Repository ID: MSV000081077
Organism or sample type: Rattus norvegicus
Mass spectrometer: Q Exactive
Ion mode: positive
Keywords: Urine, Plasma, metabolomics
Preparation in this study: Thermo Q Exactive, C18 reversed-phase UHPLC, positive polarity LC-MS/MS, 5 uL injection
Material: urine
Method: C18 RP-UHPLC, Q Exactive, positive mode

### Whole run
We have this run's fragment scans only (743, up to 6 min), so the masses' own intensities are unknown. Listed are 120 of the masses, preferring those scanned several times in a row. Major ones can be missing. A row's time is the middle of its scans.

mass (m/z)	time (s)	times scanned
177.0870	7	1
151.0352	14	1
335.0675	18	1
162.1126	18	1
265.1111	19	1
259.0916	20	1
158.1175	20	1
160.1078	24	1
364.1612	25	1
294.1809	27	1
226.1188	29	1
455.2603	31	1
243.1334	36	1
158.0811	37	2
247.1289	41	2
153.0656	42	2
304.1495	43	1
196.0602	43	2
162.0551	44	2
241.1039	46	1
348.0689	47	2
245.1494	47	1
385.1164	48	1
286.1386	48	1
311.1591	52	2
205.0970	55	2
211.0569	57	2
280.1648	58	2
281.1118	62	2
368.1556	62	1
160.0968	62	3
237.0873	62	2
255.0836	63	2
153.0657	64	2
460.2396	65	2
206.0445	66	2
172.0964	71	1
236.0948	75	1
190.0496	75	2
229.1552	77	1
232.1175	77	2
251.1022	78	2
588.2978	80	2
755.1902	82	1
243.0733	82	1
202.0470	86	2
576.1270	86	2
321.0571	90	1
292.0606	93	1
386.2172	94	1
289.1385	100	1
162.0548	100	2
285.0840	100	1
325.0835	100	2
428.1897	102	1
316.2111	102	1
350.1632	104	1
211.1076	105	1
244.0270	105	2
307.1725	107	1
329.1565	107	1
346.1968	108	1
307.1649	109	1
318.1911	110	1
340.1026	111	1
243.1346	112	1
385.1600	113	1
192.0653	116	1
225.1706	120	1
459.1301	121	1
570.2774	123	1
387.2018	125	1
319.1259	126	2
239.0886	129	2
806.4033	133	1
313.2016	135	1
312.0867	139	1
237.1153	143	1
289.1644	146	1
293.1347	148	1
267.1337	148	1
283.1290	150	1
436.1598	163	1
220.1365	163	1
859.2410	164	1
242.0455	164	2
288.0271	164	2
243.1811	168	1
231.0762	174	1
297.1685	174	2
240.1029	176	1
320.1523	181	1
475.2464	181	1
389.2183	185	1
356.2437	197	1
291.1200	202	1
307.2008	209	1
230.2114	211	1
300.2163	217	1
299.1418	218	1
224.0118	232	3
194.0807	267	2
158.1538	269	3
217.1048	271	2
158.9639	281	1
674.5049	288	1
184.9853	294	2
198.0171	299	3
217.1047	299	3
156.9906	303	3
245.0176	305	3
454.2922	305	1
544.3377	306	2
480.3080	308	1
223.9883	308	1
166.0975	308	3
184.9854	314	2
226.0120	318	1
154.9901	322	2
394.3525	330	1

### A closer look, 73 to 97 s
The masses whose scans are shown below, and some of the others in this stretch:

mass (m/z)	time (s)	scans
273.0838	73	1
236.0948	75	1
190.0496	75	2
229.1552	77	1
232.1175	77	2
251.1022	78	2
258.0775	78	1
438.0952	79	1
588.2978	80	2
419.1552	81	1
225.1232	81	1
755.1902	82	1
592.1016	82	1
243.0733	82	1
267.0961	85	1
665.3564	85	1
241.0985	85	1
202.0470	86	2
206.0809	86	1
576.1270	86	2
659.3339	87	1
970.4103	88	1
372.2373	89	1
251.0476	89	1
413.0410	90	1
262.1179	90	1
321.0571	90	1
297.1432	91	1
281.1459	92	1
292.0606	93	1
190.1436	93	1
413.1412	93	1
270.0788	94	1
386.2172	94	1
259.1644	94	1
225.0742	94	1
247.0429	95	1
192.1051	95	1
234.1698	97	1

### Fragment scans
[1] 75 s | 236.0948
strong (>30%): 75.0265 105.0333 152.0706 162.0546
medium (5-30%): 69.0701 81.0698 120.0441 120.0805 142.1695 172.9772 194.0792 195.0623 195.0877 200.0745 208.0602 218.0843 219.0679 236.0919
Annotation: Tentative composition C9H18NO4S+. This spectrum alone may not be enough to confirm it. Estimated probability 0.81.
Peak assignments: 219.0679 = C9H15O4S+ loss of NH3; 218.0843 = C9H16NO3S+ loss of H2O; 200.0745 = C9H14NO2S+ loss of 2 H2O; 152.0706 = C8H10NO2+; 120.0805 = C8H10N+; 120.0441 = C7H6NO+; 105.0333 = C7H5O+; 81.0698 = C6H9+; 75.0265 = C3H7S+; 69.0701 = C5H9+

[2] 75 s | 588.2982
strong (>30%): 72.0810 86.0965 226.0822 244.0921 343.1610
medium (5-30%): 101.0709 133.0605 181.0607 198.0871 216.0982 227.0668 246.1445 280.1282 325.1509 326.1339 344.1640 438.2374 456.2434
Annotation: Ion C24H42N7O10+, likely [M+H]+ of C24H41N7O10; structure open. Estimated probability 1.00. Class: Carboxylic acids and derivatives.
Peak assignments: 456.2434 = C20H34N5O7+; 343.1610 = C14H23N4O6+; 326.1339 = C14H20N3O6+; 325.1509 = C14H21N4O5+; 280.1282 = C13H18N3O4+; 246.1445 = C10H20N3O4+; 244.0921 = C9H14N3O5+; 226.0822 = C9H12N3O4+; 198.0871 = C8H12N3O3+; 181.0607 = C8H9N2O3+; 133.0605 = C4H9N2O3+; 101.0709 = C4H9N2O+; 86.0965 = C5H12N+; 72.0810 = C4H10N+

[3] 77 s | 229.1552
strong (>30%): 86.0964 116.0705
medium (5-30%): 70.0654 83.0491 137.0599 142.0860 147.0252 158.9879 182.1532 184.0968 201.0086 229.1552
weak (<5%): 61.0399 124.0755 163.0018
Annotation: Ion C11H21N2O3+, likely [M+H]+ of C11H20N2O3; structure open. Estimated probability 0.93.
Peak assignments: 229.1552 = C11H21N2O3+ precursor; 184.0968 = C9H14NO3+ loss of C2H7N; 142.0860 = C7H12NO2+ loss of C4H9NO; 137.0599 = C8H9O2+; 124.0755 = C7H10NO+; 116.0705 = C5H10NO2+; 86.0964 = C5H12N+; 83.0491 = C5H7O+; 70.0654 = C4H8N+
Possible structures for C11H20N2O3 [M+H]+ (probability): H-Ile-Pro-OH, CCC(C)C(N)C(=O)N1CCCC1C(=O)O: 0.27; Leucylproline, CC(C)CC(N)C(=O)N1CCCC1C(=O)O: 0.17; other: 0.56

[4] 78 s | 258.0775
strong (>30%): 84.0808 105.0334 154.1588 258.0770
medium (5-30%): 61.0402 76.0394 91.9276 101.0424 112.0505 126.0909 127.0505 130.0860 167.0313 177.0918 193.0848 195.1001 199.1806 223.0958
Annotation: By mass alone: 130.0860 C6H12NO2+, 126.0909 C7H12NO+, 84.0808 C5H10N+, 76.0394 C2H6NO2+. Commonly read as 84.0808 (lysine or pipecolate immonium), though other structures fit. Formula: undetermined. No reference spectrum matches.

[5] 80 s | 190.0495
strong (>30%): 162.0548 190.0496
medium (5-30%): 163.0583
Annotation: Composition C10H8NO3+; not identified further. Estimated probability 1.00.
Peak assignments: 190.0496 = C10H8NO3+ precursor; 162.0548 = C9H8NO2+ loss of CO

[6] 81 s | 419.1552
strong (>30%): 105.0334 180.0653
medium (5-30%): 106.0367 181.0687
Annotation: Ranked ion formulas (unconfirmed): C19H23N4O7+ 0.27. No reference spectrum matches.

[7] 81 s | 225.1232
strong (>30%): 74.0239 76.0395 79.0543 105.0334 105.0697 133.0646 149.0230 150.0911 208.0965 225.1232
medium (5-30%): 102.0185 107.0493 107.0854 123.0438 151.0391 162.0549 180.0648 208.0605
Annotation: Ion C11H17N2O3+, likely [M+H]+ of C11H16N2O3; structure open. Estimated probability 0.85.
Peak assignments: 225.1232 = C11H17N2O3+ precursor; 208.0965 = C11H14NO3+ loss of NH3; 180.0648 = C9H10NO3+ loss of C2H7N; 162.0549 = C9H8NO2+; 151.0391 = C8H7O3+ loss of C3H10N2; 150.0911 = C9H12NO+ loss of C2H5NO2; 133.0646 = C9H9O+ loss of C2H8N2O2; 123.0438 = C7H7O2+; 107.0854 = C8H11+; 107.0493 = C7H7O+; 105.0697 = C8H9+; 105.0334 = C7H5O+; 102.0185 = C3H4NO3+; 79.0543 = C6H7+; 76.0395 = C2H6NO2+; 74.0239 = C2H4NO2+

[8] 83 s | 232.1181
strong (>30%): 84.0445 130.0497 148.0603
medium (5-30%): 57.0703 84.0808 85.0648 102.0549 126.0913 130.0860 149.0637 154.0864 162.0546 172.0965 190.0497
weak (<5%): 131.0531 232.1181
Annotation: Ion C10H18NO5+, likely [M+H]+ of C10H17NO5; structure open. Estimated probability 0.99.
Peak assignments: 232.1181 = C10H18NO5+ precursor; 172.0965 = C8H14NO3+ loss of C2H4O2; 162.0546 = C9H8NO2+; 154.0864 = C8H12NO2+ loss of C2H6O3; 148.0603 = C5H10NO4+ loss of C5H8O; 130.0860 = C6H12NO2+; 130.0497 = C5H8NO3+; 126.0913 = C7H12NO+; 102.0549 = C4H8NO2+; 85.0648 = C5H9O+; 84.0808 = C5H10N+; 84.0445 = C4H6NO+; 57.0703 = C4H9+

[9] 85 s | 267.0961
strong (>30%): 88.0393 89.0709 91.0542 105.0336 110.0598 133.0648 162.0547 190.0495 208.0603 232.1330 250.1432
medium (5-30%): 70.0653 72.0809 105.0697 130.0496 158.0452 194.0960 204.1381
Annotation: Tentatively 2-acetamido-4-(2-amino-3-hydroxyphenyl)-4-oxobutanoic acid, CC(=O)NC(CC(=O)c1cccc(O)c1N)C(=O)O or a related isomer (C12H14N2O5, [M+H]+). Estimated probability 0.56.
Peak assignments: 208.0603 = C10H10NO4+ loss of C2H5NO; 190.0495 = C10H8NO3+ loss of C2H7NO2; 162.0547 = C9H8NO2+; 158.0452 = C6H8NO4+; 133.0648 = C9H9O+; 130.0496 = C5H8NO3+; 110.0598 = C6H8NO+; 105.0697 = C8H9+; 105.0336 = C7H5O+; 91.0542 = C7H7+; 89.0709 = C3H9N2O+; 88.0393 = C3H6NO2+; 72.0809 = C4H10N+; 70.0653 = C4H8N+
Possible structures for C12H14N2O5 [M+H]+ (probability): 2-acetamido-4-(2-amino-3-hydroxyphenyl)-4-oxobutanoic acid, CC(=O)NC(CC(=O)c1cccc(O)c1N)C(=O)O: 0.41; CC(=O)NC(CC(=O)c1cc(O)ccc1N)C(=O)O (in silico): 0.04; other: 0.55

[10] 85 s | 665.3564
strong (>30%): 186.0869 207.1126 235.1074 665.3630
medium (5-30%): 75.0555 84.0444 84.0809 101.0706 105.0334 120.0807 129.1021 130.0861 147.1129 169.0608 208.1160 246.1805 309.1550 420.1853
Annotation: By mass alone: 169.0608 C7H9N2O3+, 147.1129 C6H15N2O2+, 130.0861 C6H12NO2+, 129.1021 C6H13N2O+, 120.0807 C8H10N+, 101.0706 C4H9N2O+, 84.0809 C5H10N+, 84.0444 C4H6NO+, 75.0555 C2H7N2O+. Commonly read as 120.0807 (phenylalanine immonium), 84.0444 (glutamate or glutamine fragment), though other structures fit. Formula: undetermined. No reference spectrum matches.

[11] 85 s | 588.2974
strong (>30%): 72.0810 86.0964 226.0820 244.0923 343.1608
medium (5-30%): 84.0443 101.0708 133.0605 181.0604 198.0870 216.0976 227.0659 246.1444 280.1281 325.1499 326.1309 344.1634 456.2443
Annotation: Ion C24H42N7O10+, likely [M+H]+ of C24H41N7O10; structure open. Estimated probability 1.00.
Peak assignments: 456.2443 = C20H34N5O7+; 326.1309 = C9H20N5O8+; 280.1281 = C13H18N3O4+; 246.1444 = C10H20N3O4+; 244.0923 = C9H14N3O5+; 227.0659 = C9H11N2O5+; 226.0820 = C9H12N3O4+; 216.0976 = C8H14N3O4+; 198.0870 = C8H12N3O3+; 181.0604 = C8H9N2O3+; 133.0605 = C4H9N2O3+; 101.0708 = C4H9N2O+; 86.0964 = C5H12N+; 84.0443 = C4H6NO+; 72.0810 = C4H10N+

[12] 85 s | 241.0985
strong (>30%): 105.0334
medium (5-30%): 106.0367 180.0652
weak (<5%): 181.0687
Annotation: Ranked ion formulas (unconfirmed): C12H18O3P+ 0.17. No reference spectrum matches.

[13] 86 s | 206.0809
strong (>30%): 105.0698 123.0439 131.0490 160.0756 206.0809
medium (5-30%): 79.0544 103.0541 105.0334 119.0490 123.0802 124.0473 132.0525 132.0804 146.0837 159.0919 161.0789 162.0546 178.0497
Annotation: Ion C11H12NO3+, likely [M+H]+ of C11H11NO3; structure open. Estimated probability 0.74.
Peak assignments: 206.0809 = C11H12NO3+ precursor; 178.0497 = C9H8NO3+ loss of C2H4; 162.0546 = C9H8NO2+ loss of C2H4O; 160.0756 = C10H10NO+ loss of CH2O2; 132.0804 = C9H10N+ loss of C2H2O3; 131.0490 = C9H7O+ loss of C2H5NO2; 123.0802 = C8H11O+ loss of C3HNO2; 123.0439 = C7H7O2+ loss of C4H5NO; 119.0490 = C8H7O+ loss of C3H5NO2; 105.0698 = C8H9+; 105.0334 = C7H5O+; 103.0541 = C8H7+; 79.0544 = C6H7+

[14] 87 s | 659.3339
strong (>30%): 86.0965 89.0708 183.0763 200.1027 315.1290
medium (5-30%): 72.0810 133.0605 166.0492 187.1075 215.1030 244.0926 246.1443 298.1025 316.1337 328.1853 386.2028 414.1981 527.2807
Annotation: By mass alone: 89.0708 C3H9N2O+, 86.0965 C5H12N+, 72.0810 C4H10N+. Commonly read as 86.0965 (leucine or isoleucine immonium), though other structures fit. Formula: undetermined. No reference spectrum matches.

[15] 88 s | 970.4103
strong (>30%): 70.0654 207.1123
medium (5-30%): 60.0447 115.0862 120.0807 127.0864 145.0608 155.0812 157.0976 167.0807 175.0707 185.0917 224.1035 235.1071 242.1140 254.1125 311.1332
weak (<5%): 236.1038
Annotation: By mass alone: 157.0976 C7H13N2O2+, 155.0812 C7H11N2O2+, 145.0608 C5H9N2O3+, 127.0864 C6H11N2O+, 120.0807 C8H10N+, 115.0862 C5H11N2O+, 70.0654 C4H8N+, 60.0447 C2H6NO+. Commonly read as 120.0807 (phenylalanine immonium), 70.0654 (proline immonium), though other structures fit. Formula: undetermined. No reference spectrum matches.

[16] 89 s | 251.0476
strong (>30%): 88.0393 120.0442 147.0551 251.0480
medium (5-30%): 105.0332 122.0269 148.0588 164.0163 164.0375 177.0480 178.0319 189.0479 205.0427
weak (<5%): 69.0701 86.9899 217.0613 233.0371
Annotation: Ion C11H11N2O3S+, likely [M+H]+ of C11H10N2O3S; structure open. Estimated probability 0.95.
Peak assignments: 251.0480 = C11H11N2O3S+ precursor; 233.0371 = C11H9N2O2S+ loss of H2O; 217.0613 = C11H9N2O3+ loss of H2S; 205.0427 = C10H9N2OS+ loss of CH2O2; 189.0479 = C10H9N2S+ loss of CH2O3; 178.0319 = C9H8NOS+ loss of C2H3NO2; 177.0480 = C9H9N2S+ loss of C2H2O3; 164.0163 = C8H6NOS+ loss of C3H5NO2; 147.0551 = C8H7N2O+; 120.0442 = C7H6NO+; 105.0332 = C7H5O+; 88.0393 = C3H6NO2+; 86.9899 = C3H3OS+
Possible structures for C11H10N2O3S [M+H]+ (probability): O=C(O)C1CSC2(N1)C(=O)Nc1ccccc12: 0.26; O=C(O)C1CSC2Nc3ccccc3C(=O)N21 (in silico): 0.09; other: 0.65

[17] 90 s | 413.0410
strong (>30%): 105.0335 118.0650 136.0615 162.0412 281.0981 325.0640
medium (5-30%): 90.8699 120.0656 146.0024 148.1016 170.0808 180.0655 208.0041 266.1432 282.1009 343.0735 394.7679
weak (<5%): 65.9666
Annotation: By mass alone: 170.0808 C8H12NO3+, 162.0412 C6H4N5O+, 136.0615 C5H6N5+, 120.0656 C4H10NO3+, 118.0650 C8H8N+. Commonly read as 136.0615 (protonated adenine), though other structures fit. Formula: undetermined. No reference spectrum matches.

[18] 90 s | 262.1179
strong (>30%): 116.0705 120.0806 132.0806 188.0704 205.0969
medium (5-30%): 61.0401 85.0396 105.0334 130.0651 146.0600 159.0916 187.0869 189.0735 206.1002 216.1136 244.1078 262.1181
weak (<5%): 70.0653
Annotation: Tentatively Glycyl-tryptophan, NCC(=O)NC(Cc1c[nH]c2ccccc12)C(=O)O or a related isomer (C13H15N3O3, [M+H]+). Estimated probability 0.65.
Peak assignments: 262.1181 = C13H16N3O3+ precursor; 244.1078 = C13H14N3O2+ loss of H2O; 216.1136 = C12H14N3O+ loss of CH2O2; 205.0969 = C11H13N2O2+ loss of C2H3NO; 188.0704 = C11H10NO2+ loss of C2H6N2O; 187.0869 = C11H11N2O+ loss of C2H5NO2; 159.0916 = C10H11N2+; 146.0600 = C9H8NO+; 132.0806 = C9H10N+; 130.0651 = C9H8N+; 120.0806 = C8H10N+; 116.0705 = C5H10NO2+; 105.0334 = C7H5O+; 85.0396 = C3H5N2O+; 70.0653 = C4H8N+

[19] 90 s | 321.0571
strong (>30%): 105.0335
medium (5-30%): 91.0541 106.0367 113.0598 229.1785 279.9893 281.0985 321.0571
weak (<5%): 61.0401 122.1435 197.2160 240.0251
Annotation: By mass alone: 113.0598 C6H9O2+, 91.0541 C7H7+. Formula: undetermined. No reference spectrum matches.

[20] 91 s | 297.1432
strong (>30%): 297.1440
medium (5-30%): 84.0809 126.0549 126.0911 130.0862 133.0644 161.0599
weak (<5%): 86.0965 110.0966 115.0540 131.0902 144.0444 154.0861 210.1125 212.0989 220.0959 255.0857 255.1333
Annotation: Ion C14H21N2O5+, likely [M+H]+ of C14H20N2O5; structure open. Estimated probability 0.92.
Peak assignments: 297.1440 = C14H21N2O5+ precursor; 255.1333 = C12H19N2O4+ loss of C2H2O; 220.0959 = C12H14NO3+ loss of C2H7NO2; 210.1125 = C11H16NO3+ loss of C3H5NO2; 161.0599 = C10H9O2+; 154.0861 = C8H12NO2+; 144.0444 = C9H6NO+; 133.0644 = C9H9O+; 130.0862 = C6H12NO2+; 126.0911 = C7H12NO+; 126.0549 = C6H8NO2+; 115.0540 = C9H7+; 110.0966 = C7H12N+; 86.0965 = C5H12N+; 84.0809 = C5H10N+
Possible structures (probability): CC(=O)NC(CCCCn1ccc(=O)c(O)c1C)C(=O)O as [M+H]+ (in silico): 0.07; CC(=O)NC(CCCC[n+]1cc(O)cc(CO)c1)C(=O)O as [M]+: 0.06; CC(=O)NC(CCCCn1cc(O)c(=O)cc1C)C(=O)O as [M+H]+ (in silico): 0.05; other: 0.82

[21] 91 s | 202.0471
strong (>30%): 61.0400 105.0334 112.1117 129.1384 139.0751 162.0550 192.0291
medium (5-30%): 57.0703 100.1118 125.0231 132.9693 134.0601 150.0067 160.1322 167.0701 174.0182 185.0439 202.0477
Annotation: Composition C9H9NNaO3+; not identified further. This ion alone may not settle the call. Much of the strong signal is not assigned to this ion.

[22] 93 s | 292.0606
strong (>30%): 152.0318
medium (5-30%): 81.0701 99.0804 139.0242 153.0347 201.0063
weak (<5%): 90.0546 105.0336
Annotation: Ion C12H15NNaO4S+, likely [M+Na]+ of C12H15NO4S; structure open. This ion alone may not settle the call. Estimated probability 0.70.
Peak assignments: 152.0318 = C5H7NNaO3+; 105.0336 = C7H5O+; 99.0804 = C6H11O+; 90.0546 = C3H8NO2+; 81.0701 = C6H9+

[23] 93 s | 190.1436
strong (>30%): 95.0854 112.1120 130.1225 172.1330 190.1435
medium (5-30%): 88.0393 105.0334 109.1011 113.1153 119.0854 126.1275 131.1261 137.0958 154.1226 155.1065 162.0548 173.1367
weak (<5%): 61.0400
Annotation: Ion C9H20NO3+, likely [M+H]+ of C9H19NO3; structure open. Estimated probability 0.98.
Peak assignments: 190.1435 = C9H20NO3+ precursor; 172.1330 = C9H18NO2+ loss of H2O; 155.1065 = C9H15O2+ loss of H2O + NH3; 154.1226 = C9H16NO+ loss of 2 H2O; 137.0958 = C9H13O+ loss of 2 H2O + NH3; 130.1225 = C7H16NO+ loss of C2H4O2; 126.1275 = C8H16N+ loss of CH2O2 + H2O; 119.0854 = C9H11+; 112.1120 = C7H14N+ loss of C2H6O3; 109.1011 = C8H13+; 95.0854 = C7H11+; 88.0393 = C3H6NO2+
Possible structures for C9H19NO3 [M+H]+ (probability): CCCCCC(O)C(N)CC(=O)O (in silico): 0.19; CCCCC(O)CC(N)CC(=O)O (in silico): 0.03; other: 0.78

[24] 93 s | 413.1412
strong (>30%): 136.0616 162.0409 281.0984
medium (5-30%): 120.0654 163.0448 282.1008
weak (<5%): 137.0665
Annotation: Level 2: N6-Threonylcarbamoyladenosine | C15H20N6O8 | [M+H]+ | CC(O)C(NC(=O)Nc1ncnc2c1ncn2C1OC(CO)C(O)C1O)C(=O)O.
Peak assignments: 281.0984 = C10H13N6O4+ from *n1cnc2c(NC(=O)NC(C(=O)O)C(C)O)ncnc21; 162.0409 = C6H4N5O+; 136.0616 = C5H6N5+ protonated adenine; 120.0654 = C4H10NO3+ from *NC(C(=O)O)C(C)O

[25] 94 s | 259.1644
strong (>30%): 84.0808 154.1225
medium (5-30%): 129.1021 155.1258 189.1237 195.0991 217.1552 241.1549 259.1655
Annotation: Ion C12H23N2O4+, likely [M+H]+ of C12H22N2O4; structure open. Estimated probability 0.96.
Peak assignments: 259.1655 = C12H23N2O4+ precursor; 241.1549 = C12H21N2O3+ loss of H2O; 217.1552 = C10H21N2O3+ loss of C2H2O; 189.1237 = C8H17N2O3+ loss of C4H6O; 154.1225 = C9H16NO+; 129.1021 = C6H13N2O+; 84.0808 = C5H10N+
Possible structures for C12H22N2O4 [M+H]+ (probability): CCCC(=O)NCCCCC(NC(C)=O)C(=O)O (in silico): 0.20; CCCC(=O)NC(CCCCNC(C)=O)C(=O)O (in silico): 0.04; other: 0.76

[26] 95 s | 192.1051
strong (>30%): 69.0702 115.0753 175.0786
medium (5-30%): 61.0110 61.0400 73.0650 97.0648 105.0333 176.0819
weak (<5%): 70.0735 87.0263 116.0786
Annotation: Composition C8H18NO2S+; not identified further. Estimated probability 1.00.
Peak assignments: 175.0786 = C8H15O2S+ loss of NH3; 115.0753 = C6H11O2+ loss of C2H7NS; 97.0648 = C6H9O+; 87.0263 = C4H7S+; 73.0650 = C4H9O+; 69.0702 = C5H9+; 61.0110 = C2H5S+

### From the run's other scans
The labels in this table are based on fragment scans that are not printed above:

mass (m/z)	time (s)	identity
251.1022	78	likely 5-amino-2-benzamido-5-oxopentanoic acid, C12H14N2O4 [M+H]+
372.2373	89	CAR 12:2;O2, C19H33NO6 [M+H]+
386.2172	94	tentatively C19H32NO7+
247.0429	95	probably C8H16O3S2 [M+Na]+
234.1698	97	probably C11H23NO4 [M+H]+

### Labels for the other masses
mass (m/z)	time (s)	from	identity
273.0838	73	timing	probably [M+Na]+ of the molecule that gives 251.1022 (likely 5-amino-2-benzamido-5-oxopentanoic acid)
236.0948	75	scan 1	tentatively C9H18NO4S+
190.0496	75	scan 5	C10H8NO3+
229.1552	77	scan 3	probably C11H20N2O3 [M+H]+
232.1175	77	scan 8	probably C10H17NO5 [M+H]+
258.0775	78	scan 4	unlabelled
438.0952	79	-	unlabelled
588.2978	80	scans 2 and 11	probably C24H41N7O10 [M+H]+
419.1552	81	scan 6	unlabelled
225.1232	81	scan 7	probably C11H16N2O3 [M+H]+
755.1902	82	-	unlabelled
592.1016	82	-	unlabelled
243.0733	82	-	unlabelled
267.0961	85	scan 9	tentatively 2-acetamido-4-(2-amino-3-hydroxyphenyl)-4-oxobutanoic acid or an isomer, C12H14N2O5 [M+H]+
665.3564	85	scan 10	unlabelled
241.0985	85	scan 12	unlabelled
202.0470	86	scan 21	probably C9H9NNaO3+ (the spectrum may be mixed)
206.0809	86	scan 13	probably C11H11NO3 [M+H]+
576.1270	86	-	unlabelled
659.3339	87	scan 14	unlabelled
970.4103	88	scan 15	unlabelled
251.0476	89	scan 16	probably C11H10N2O3S [M+H]+
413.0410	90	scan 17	unlabelled
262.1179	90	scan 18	tentatively Glycyl-tryptophan or an isomer, C13H15N3O3 [M+H]+
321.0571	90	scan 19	unlabelled
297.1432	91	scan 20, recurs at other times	probably C14H20N2O5 [M+H]+ (perhaps background, or a peak's tail)
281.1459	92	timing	probably [M+Na]+ of the molecule that gives 259.1644 (C12H22N2O4)
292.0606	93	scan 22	probably C12H15NO4S [M+Na]+
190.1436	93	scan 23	probably C9H19NO3 [M+H]+
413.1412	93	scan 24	putatively N6-Threonylcarbamoyladenosine, C15H20N6O8 [M+H]+
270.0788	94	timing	probably [M+H]+ of the molecule that gives 292.0606 (C12H15NO4S)
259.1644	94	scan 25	probably C12H22N2O4 [M+H]+
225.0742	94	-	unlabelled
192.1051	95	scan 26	C8H18NO2S+

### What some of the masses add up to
- At 78 s, 2 masses probably come from one molecule, likely 5-amino-2-benzamido-5-oxopentanoic acid (C12H14N2O4): 251.1022 [M+H]+ and 273.0838 [M+Na]+.
- At 93 s, 2 masses probably come from one molecule, C12H15NO4S: 292.0606 [M+Na]+ and 270.0788 [M+H]+.
- At 94 s, 2 masses probably come from one molecule, C12H22N2O4: 259.1644 [M+H]+ and 281.1459 [M+Na]+.